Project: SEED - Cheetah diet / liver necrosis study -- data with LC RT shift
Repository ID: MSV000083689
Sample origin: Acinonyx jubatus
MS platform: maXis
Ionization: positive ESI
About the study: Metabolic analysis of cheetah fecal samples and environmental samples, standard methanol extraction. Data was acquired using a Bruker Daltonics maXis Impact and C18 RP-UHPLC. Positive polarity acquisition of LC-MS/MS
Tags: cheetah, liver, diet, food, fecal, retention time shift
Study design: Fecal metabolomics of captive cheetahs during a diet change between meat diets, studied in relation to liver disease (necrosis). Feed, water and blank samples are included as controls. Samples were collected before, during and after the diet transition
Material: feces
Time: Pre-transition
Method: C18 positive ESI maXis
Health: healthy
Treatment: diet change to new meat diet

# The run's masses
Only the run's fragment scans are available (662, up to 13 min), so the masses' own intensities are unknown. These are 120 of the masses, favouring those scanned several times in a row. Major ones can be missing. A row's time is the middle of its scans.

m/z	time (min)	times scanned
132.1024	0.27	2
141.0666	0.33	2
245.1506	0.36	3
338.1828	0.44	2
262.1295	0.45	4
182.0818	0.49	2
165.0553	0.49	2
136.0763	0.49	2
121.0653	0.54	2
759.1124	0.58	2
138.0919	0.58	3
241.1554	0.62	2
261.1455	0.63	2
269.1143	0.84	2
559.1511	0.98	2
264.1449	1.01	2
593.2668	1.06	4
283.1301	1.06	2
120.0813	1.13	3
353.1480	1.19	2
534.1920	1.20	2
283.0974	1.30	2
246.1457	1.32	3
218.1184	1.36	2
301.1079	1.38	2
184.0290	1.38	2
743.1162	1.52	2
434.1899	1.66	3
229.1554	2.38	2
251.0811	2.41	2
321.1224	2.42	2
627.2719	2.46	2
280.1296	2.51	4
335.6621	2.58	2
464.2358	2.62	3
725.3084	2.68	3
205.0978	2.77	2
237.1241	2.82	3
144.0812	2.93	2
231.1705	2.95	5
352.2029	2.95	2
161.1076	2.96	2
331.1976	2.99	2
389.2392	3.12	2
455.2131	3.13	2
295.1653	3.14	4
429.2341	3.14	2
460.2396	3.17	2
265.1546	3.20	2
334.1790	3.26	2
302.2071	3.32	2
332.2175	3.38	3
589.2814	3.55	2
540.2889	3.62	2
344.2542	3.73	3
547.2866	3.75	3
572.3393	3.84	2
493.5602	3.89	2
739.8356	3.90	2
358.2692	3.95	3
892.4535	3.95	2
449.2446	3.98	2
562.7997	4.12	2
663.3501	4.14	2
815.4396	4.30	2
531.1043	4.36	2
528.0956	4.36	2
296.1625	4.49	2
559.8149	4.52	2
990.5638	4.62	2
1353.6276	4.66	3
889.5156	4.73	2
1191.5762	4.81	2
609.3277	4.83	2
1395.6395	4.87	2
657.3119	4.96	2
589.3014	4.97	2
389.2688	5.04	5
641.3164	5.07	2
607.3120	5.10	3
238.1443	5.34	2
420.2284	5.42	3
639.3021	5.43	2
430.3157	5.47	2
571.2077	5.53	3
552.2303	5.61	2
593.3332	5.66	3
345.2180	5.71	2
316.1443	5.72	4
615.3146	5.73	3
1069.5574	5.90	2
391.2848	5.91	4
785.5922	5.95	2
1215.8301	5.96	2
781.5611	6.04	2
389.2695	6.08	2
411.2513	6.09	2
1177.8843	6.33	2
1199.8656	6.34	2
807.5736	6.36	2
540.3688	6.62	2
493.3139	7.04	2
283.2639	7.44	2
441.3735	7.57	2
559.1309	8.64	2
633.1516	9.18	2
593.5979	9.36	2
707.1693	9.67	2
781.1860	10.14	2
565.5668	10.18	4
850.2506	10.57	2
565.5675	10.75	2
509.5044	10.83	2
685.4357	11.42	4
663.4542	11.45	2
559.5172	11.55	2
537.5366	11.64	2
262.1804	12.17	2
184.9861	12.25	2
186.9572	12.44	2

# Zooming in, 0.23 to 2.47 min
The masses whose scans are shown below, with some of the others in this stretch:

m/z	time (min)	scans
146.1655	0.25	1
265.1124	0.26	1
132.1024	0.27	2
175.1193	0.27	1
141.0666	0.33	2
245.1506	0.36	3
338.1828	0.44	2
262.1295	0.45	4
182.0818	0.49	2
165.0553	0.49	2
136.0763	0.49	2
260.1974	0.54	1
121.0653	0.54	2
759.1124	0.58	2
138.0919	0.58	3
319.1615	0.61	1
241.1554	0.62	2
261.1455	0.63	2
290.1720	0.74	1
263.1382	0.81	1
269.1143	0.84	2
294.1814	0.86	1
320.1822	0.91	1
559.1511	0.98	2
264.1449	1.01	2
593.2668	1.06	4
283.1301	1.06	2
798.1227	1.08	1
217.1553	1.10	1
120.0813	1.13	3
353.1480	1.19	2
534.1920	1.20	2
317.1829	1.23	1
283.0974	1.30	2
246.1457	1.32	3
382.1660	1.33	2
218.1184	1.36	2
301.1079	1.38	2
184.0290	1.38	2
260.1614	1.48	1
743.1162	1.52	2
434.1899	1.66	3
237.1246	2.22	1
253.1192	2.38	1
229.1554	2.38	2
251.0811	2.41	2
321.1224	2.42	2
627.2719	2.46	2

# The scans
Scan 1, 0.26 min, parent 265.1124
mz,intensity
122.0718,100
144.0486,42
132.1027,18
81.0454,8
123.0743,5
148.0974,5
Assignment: [M]+, C12H17N4OS, Cc1ncc(C[n+]2csc(CCO)c2C)c(=N)[nH]1, Thiamine [level 2]. Belongs to Organoheterocyclic compounds / Diazines.
Peak formulas, by exact mass:
81.0454 C4H5N2+
122.0718 C6H8N3+
144.0486 C6H10NOS+

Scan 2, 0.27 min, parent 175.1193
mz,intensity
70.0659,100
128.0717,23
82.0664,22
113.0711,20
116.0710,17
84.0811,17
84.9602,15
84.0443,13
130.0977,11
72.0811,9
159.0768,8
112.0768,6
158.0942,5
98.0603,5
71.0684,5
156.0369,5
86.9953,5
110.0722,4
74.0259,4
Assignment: Ion formula C6H15N4O2+; adduct and structure open. Estimated probability 1.00. Class: Carboxylic acids and derivatives.
Possible structures (probability):
Arginine, NC(N)=NCCCC(N)C(=O)O as [M+H]+ (0.39)
2-amino-5-(iminomethylideneamino)pentanoic acid, N=C=NCCCC(N)C(=O)O as [M+NH4]+ (0.05)
something else (0.56)
Peak formulas, by exact mass:
70.0659 C4H8N+
72.0811 C4H10N+
82.0664 C5H8N+ (CH7N3O2 lost)
84.0443 C4H6NO+ (C2H9N3O lost)
84.0811 C5H10N+ (CH5N3O2 lost)
98.0603 C5H8NO+ (CH7N3O lost)
110.0722 C5H8N3+
113.0711 C5H9N2O+ (CH6N2O lost)
116.0710 C5H10NO2+ (CH5N3 lost)
130.0977 C5H12N3O+ (CH3NO lost)

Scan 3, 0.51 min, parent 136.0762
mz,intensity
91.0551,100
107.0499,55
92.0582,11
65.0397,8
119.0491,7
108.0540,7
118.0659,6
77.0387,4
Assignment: Ion formula C8H10NO+; adduct and structure open. Possibly formed in the source. Estimated probability 1.00.
Peak formulas, by exact mass:
65.0397 C5H5+ (C3H5NO lost)
77.0387 C6H5+ (C2H5NO lost)
91.0551 C7H7+ (CH3NO lost)
107.0499 C7H7O+ (CH3N lost)
118.0659 C8H8N+ (H2O lost)
119.0491 C8H7O+ (NH3 lost)

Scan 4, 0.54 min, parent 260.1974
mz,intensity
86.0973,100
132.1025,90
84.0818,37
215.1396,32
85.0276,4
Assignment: Ion formula C12H26N3O3+; adduct and structure open. Estimated probability 0.96. Class: Carboxylic acids and derivatives.
Peak formulas, by exact mass:
84.0818 C5H10N+
86.0973 C5H12N+
132.1025 C6H14NO2+
215.1396 C10H19N2O3+ (C2H7N lost)

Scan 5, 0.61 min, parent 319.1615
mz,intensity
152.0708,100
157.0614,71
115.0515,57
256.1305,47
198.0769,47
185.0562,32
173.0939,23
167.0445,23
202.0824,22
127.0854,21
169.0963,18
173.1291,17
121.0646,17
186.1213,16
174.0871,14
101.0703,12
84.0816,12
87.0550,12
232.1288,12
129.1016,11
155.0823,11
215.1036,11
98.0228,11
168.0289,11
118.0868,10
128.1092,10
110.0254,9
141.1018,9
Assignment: Tentatively Ser-Asn-Val, CC(C)C(NC(=O)C(CC(N)=O)NC(=O)C(N)CO)C(=O)O or a related isomer (C12H22N4O6, [M+H]+). Estimated probability 0.50.
Possible structures for C12H22N4O6 [M+H]+ (probability):
Ser-Asn-Val, CC(C)C(NC(=O)C(CC(N)=O)NC(=O)C(N)CO)C(=O)O (0.34)
Val-Asn-Ser, CC(C)C(N)C(=O)NC(CC(N)=O)C(=O)NC(CO)C(=O)O (0.08)
Asn-Ser-Val, CC(C)C(NC(=O)C(CO)NC(=O)C(N)CC(N)=O)C(=O)O (0.05)
something else (0.53)
Peak formulas, by exact mass:
84.0816 C5H10N+
87.0550 C3H7N2O+
101.0703 C4H9N2O+
115.0515 C4H7N2O2+
118.0868 C5H12NO2+
121.0646 C8H9O+
129.1016 C6H13N2O+
141.1018 C7H13N2O+
152.0708 C8H10NO2+
155.0823 C7H11N2O2+
157.0614 C6H9N2O3+
168.0289 C7H6NO4+
173.1291 C8H17N2O2+
174.0871 C6H12N3O3+
185.0562 C7H9N2O4+
198.0769 C9H12NO4+
202.0824 C7H12N3O4+
215.1036 C9H15N2O4+
232.1288 C9H18N3O4+ (C3H5NO2 lost)
256.1305 C11H18N3O4+ (CH5NO2 lost)

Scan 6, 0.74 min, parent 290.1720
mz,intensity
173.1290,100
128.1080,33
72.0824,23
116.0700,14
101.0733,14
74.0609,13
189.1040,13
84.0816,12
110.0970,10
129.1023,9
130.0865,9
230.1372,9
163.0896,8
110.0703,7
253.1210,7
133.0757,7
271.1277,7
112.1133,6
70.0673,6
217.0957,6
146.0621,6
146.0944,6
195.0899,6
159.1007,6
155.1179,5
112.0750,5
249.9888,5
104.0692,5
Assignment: Low-mass fragments fit 128.1080 C7H14NO+, 116.0700 C5H10NO2+, 112.1133 C7H14N+, 110.0970 C7H12N+, 84.0816 C5H10N+, 74.0609 C3H8NO+. Tentative formulas, best first: C12H24N3O5+, score 0.18.

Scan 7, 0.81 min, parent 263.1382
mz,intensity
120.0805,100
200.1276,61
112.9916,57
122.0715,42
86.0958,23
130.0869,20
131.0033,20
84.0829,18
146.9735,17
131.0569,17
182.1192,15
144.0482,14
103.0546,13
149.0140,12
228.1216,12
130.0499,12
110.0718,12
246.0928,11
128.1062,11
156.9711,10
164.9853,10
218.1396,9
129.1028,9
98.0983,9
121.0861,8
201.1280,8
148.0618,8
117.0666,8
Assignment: Best ion formula, uncertain: C12H20N2NaO3+. Another ion of the same compound would help confirm this. Estimated probability 0.76.
Peak formulas, by exact mass:
86.0958 C5H12N+
103.0546 C8H7+
117.0666 C4H9N2O2+
120.0805 C8H10N+
129.1028 C6H13N2O+
130.0499 C5H8NO3+
130.0869 C6H12NO2+
182.1192 C10H16NO2+ (C2H4NNaO lost)

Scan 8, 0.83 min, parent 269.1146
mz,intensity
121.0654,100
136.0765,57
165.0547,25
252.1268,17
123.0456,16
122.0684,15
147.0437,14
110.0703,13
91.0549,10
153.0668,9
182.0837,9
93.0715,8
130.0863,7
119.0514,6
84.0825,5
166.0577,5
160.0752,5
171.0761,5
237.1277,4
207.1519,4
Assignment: C12H17N2O5+; most likely C12H16N2O5 as [M+H]+. No structure assigned. Estimated probability 0.81.
Possible structures for C12H16N2O5 [M+H]+ (probability):
Tyrosyl-Serine, NC(Cc1ccc(O)cc1)C(=O)NC(CO)C(=O)O (0.17)
Ser-Tyr, NC(CO)C(=O)NC(Cc1ccc(O)cc1)C(=O)O (0.16)
something else (0.67)
Peak formulas, by exact mass:
91.0549 C7H7+
121.0654 C8H9O+
130.0863 C6H12NO2+
136.0765 C8H10NO+
147.0437 C9H7O2+
153.0668 C7H9N2O2+
160.0752 C10H10NO+
165.0547 C9H9O3+
171.0761 C7H11N2O3+ (C5H6O2 lost)

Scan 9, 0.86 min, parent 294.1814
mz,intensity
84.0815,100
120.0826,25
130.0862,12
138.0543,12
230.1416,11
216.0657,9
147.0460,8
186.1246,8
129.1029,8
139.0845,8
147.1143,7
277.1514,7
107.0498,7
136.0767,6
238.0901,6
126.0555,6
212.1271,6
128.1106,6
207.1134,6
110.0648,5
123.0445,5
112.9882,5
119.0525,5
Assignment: C15H24N3O3+; most likely C15H23N3O3 as [M+H]+. No structure assigned. Estimated probability 0.86. Class: Carboxylic acids and derivatives.
Possible structures for C15H23N3O3 [M+H]+ (probability):
Lysylphenylalanine, NCCCCC(N)C(=O)NC(Cc1ccccc1)C(=O)O (0.29)
phenylalanyllysine, NCCCCC(NC(=O)C(N)Cc1ccccc1)C(=O)O (0.13)
something else (0.58)
Peak formulas, by exact mass:
84.0815 C5H10N+
107.0498 C7H7O+
123.0445 C7H7O2+
126.0555 C6H8NO2+
129.1029 C6H13N2O+
130.0862 C6H12NO2+
136.0767 C8H10NO+
138.0543 C7H8NO2+
147.1143 C6H15N2O2+
186.1246 C8H16N3O2+
207.1134 C11H15N2O2+ (C4H9NO lost)
230.1416 C14H18N2O+•

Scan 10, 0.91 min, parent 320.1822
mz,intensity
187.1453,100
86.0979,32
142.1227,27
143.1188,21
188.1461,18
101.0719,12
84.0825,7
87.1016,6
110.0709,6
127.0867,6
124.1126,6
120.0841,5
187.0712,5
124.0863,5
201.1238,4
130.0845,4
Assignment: C13H26N3O6+; most likely C13H25N3O6 as [M+H]+. No structure assigned. Estimated probability 0.95. Class: Polypeptides.
Possible structures for C13H25N3O6 [M+H]+ (probability):
Thr-Leu-Ser, CC(C)CC(NC(=O)C(N)C(C)O)C(=O)NC(CO)C(=O)O (0.06)
Thr-Ile-Ser, CCC(C)C(NC(=O)C(N)C(C)O)C(=O)NC(CO)C(=O)O (0.04)
something else (0.90)
Peak formulas, by exact mass:
101.0719 C4H9N2O+
110.0709 C5H8N3+
124.0863 C6H10N3+
124.1126 C8H14N+
127.0867 C6H11N2O+
142.1227 C8H16NO+
143.1188 C7H15N2O+
187.0712 C7H11N2O4+
187.1453 C9H19N2O2+
201.1238 C9H17N2O3+

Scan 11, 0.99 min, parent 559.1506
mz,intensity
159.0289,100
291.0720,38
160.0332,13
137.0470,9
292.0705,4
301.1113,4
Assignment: Ion formula C20H24N8NaO10+; adduct and structure open. Estimated probability 0.99. Class: Purine nucleosides.
Peak formulas, by exact mass:
137.0470 C5H5N4O+

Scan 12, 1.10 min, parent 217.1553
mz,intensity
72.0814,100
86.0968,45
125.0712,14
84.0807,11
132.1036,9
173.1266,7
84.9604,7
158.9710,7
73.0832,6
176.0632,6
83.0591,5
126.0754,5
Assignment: Best ion formula, uncertain: C10H21N2O3+. This spectrum alone may not be enough to confirm it. Estimated probability 0.78.
Peak formulas, by exact mass:
72.0814 C4H10N+
84.0807 C5H10N+
86.0968 C5H12N+

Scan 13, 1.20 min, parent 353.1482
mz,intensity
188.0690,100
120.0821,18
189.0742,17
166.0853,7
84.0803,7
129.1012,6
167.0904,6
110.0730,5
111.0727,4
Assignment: Best ion formula, uncertain: C18H22N2NaO4+. Estimated probability 0.81.
Peak formulas, by exact mass:
84.0803 C5H10N+
120.0821 C8H10N+
166.0853 C7H13NNaO2+
188.0690 C9H11NNaO2+

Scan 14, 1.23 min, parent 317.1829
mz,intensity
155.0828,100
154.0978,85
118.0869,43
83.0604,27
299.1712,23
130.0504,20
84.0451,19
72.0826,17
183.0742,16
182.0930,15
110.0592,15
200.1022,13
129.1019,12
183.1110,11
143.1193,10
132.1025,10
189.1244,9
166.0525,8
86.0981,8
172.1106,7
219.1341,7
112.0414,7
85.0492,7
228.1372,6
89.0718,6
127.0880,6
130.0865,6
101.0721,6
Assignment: Tentatively Gln-Ala-Val, CC(NC(=O)C(N)CCC(N)=O)C(=O)NC(C(=O)O)C(C)C or a related isomer (C13H24N4O5, [M+H]+). Estimated probability 0.53.
Peak formulas, by exact mass:
83.0604 C4H7N2+
84.0451 C4H6NO+
89.0718 C3H9N2O+
101.0721 C4H9N2O+
110.0592 C4H6N4+•
118.0869 C5H12NO2+
127.0880 C6H11N2O+
129.1019 C6H13N2O+
130.0504 C5H8NO3+
130.0865 C6H12NO2+
132.1025 C6H14NO2+
143.1193 C7H15N2O+
154.0978 C7H12N3O+
155.0828 C7H11N2O2+
182.0930 C8H12N3O2+
189.1244 C8H17N2O3+
219.1341 C9H19N2O4+ (C4H6N2O lost)
299.1712 C13H23N4O4+ (H2O lost)

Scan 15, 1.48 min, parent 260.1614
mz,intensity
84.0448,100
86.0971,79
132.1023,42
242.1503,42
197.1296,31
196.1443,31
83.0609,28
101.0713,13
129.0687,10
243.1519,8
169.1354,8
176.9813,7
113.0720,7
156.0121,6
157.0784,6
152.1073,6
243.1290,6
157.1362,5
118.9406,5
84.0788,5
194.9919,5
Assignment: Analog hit: gamma-Glutamylleucine | CC(C)CC(NC(=O)CCC(N)C(=O)O)C(=O)O | [M+H]+ | delta -0.9840 | +HN -O. Formula C11H21N3O4, [M+H]+. The link is tentative.
Peak formulas, by exact mass:
83.0609 C4H7N2+
84.0448 C4H6NO+
86.0971 C5H12N+
113.0720 C5H9N2O+
132.1023 C6H14NO2+
152.1073 C9H14NO+
196.1443 C10H18N3O+ (CH2O2 + H2O lost)
197.1296 C10H17N2O2+ (CH5NO2 lost)

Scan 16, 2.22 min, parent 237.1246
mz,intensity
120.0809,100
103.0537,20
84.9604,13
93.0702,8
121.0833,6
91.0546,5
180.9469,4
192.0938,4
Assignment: C12H17N2O3+; most likely C12H16N2O3 as [M+H]+. No structure assigned. Estimated probability 0.97. Class: Carboxylic acids and derivatives.
Peak formulas, by exact mass:
91.0546 C7H7+
93.0702 C7H9+
103.0537 C8H7+
120.0809 C8H10N+

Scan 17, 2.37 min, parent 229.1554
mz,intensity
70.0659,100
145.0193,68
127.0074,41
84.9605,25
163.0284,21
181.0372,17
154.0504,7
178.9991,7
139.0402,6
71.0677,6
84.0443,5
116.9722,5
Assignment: Ion formula C11H21N2O3+; adduct and structure open. This scan alone may not settle the call. Much of the strong signal is not assigned to this ion.

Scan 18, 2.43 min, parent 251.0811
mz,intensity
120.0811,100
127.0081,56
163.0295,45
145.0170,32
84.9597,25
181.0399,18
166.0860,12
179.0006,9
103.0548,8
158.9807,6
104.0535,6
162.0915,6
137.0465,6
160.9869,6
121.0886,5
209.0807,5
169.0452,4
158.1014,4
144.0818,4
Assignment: Low-mass fragments fit 120.0811 C8H10N+, 103.0548 C8H7+.

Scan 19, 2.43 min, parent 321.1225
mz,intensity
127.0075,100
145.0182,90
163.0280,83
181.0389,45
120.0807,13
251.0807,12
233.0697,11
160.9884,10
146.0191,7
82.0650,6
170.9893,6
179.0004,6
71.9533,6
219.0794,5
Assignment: Low-mass fragments fit 120.0807 C8H10N+, 82.0650 C5H8N+.

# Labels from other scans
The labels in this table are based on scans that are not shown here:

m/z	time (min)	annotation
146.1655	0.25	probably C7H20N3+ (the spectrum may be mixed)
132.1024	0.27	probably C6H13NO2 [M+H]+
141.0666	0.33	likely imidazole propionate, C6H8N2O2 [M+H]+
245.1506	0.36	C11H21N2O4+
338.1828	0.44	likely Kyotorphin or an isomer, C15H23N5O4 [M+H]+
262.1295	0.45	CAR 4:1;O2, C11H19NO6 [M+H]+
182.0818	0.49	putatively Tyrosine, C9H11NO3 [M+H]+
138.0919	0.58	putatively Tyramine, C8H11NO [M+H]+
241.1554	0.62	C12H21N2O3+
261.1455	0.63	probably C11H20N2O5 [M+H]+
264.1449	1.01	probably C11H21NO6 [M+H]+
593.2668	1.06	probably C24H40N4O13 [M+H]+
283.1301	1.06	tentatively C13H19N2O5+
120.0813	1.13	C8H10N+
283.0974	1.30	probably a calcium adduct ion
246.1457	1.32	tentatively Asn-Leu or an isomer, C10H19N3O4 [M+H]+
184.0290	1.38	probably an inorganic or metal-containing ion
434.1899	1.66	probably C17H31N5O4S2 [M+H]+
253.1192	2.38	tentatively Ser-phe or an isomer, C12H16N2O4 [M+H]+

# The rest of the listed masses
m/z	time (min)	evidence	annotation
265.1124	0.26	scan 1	putatively Thiamine, C12H17N4OS [M]+
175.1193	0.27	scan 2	C6H15N4O2+
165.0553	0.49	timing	probably [M+H-NH3]+ of the molecule that gives 182.0818 (putatively Tyrosine)
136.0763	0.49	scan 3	C8H10NO+
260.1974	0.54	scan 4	C12H26N3O3+
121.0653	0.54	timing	probably [M+H-NH3]+ of the molecule that gives 138.0919 (putatively Tyramine)
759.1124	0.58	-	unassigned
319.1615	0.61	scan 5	tentatively Ser-Asn-Val or an isomer, C12H22N4O6 [M+H]+
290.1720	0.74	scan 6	unassigned
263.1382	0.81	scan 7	tentatively C12H20N2NaO3+
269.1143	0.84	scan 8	probably C12H16N2O5 [M+H]+
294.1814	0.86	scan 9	probably C15H23N3O3 [M+H]+
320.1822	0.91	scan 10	probably C13H25N3O6 [M+H]+
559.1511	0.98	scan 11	C20H24N8NaO10+
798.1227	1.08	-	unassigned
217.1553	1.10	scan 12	tentatively C10H21N2O3+
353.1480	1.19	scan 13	tentatively C18H22N2NaO4+
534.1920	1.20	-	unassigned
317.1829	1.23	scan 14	tentatively Gln-Ala-Val or an isomer, C13H24N4O5 [M+H]+
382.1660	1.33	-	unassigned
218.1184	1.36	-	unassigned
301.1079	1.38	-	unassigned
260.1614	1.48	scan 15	probably C11H21N3O4 [M+H]+
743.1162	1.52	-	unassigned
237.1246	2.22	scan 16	probably C12H16N2O3 [M+H]+
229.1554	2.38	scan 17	probably C11H21N2O3+ (the spectrum may be mixed)
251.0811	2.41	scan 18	unassigned
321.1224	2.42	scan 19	unassigned
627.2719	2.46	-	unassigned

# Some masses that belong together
- At 0.49 min, 2 masses probably come from one molecule, putatively Tyrosine (C9H11NO3): 182.0818 [M+H]+ and 165.0553 [M+H-NH3]+.
- At 0.58 min, 2 masses probably come from one molecule, putatively Tyramine (C8H11NO): 138.0919 [M+H]+ and 121.0653 [M+H-NH3]+.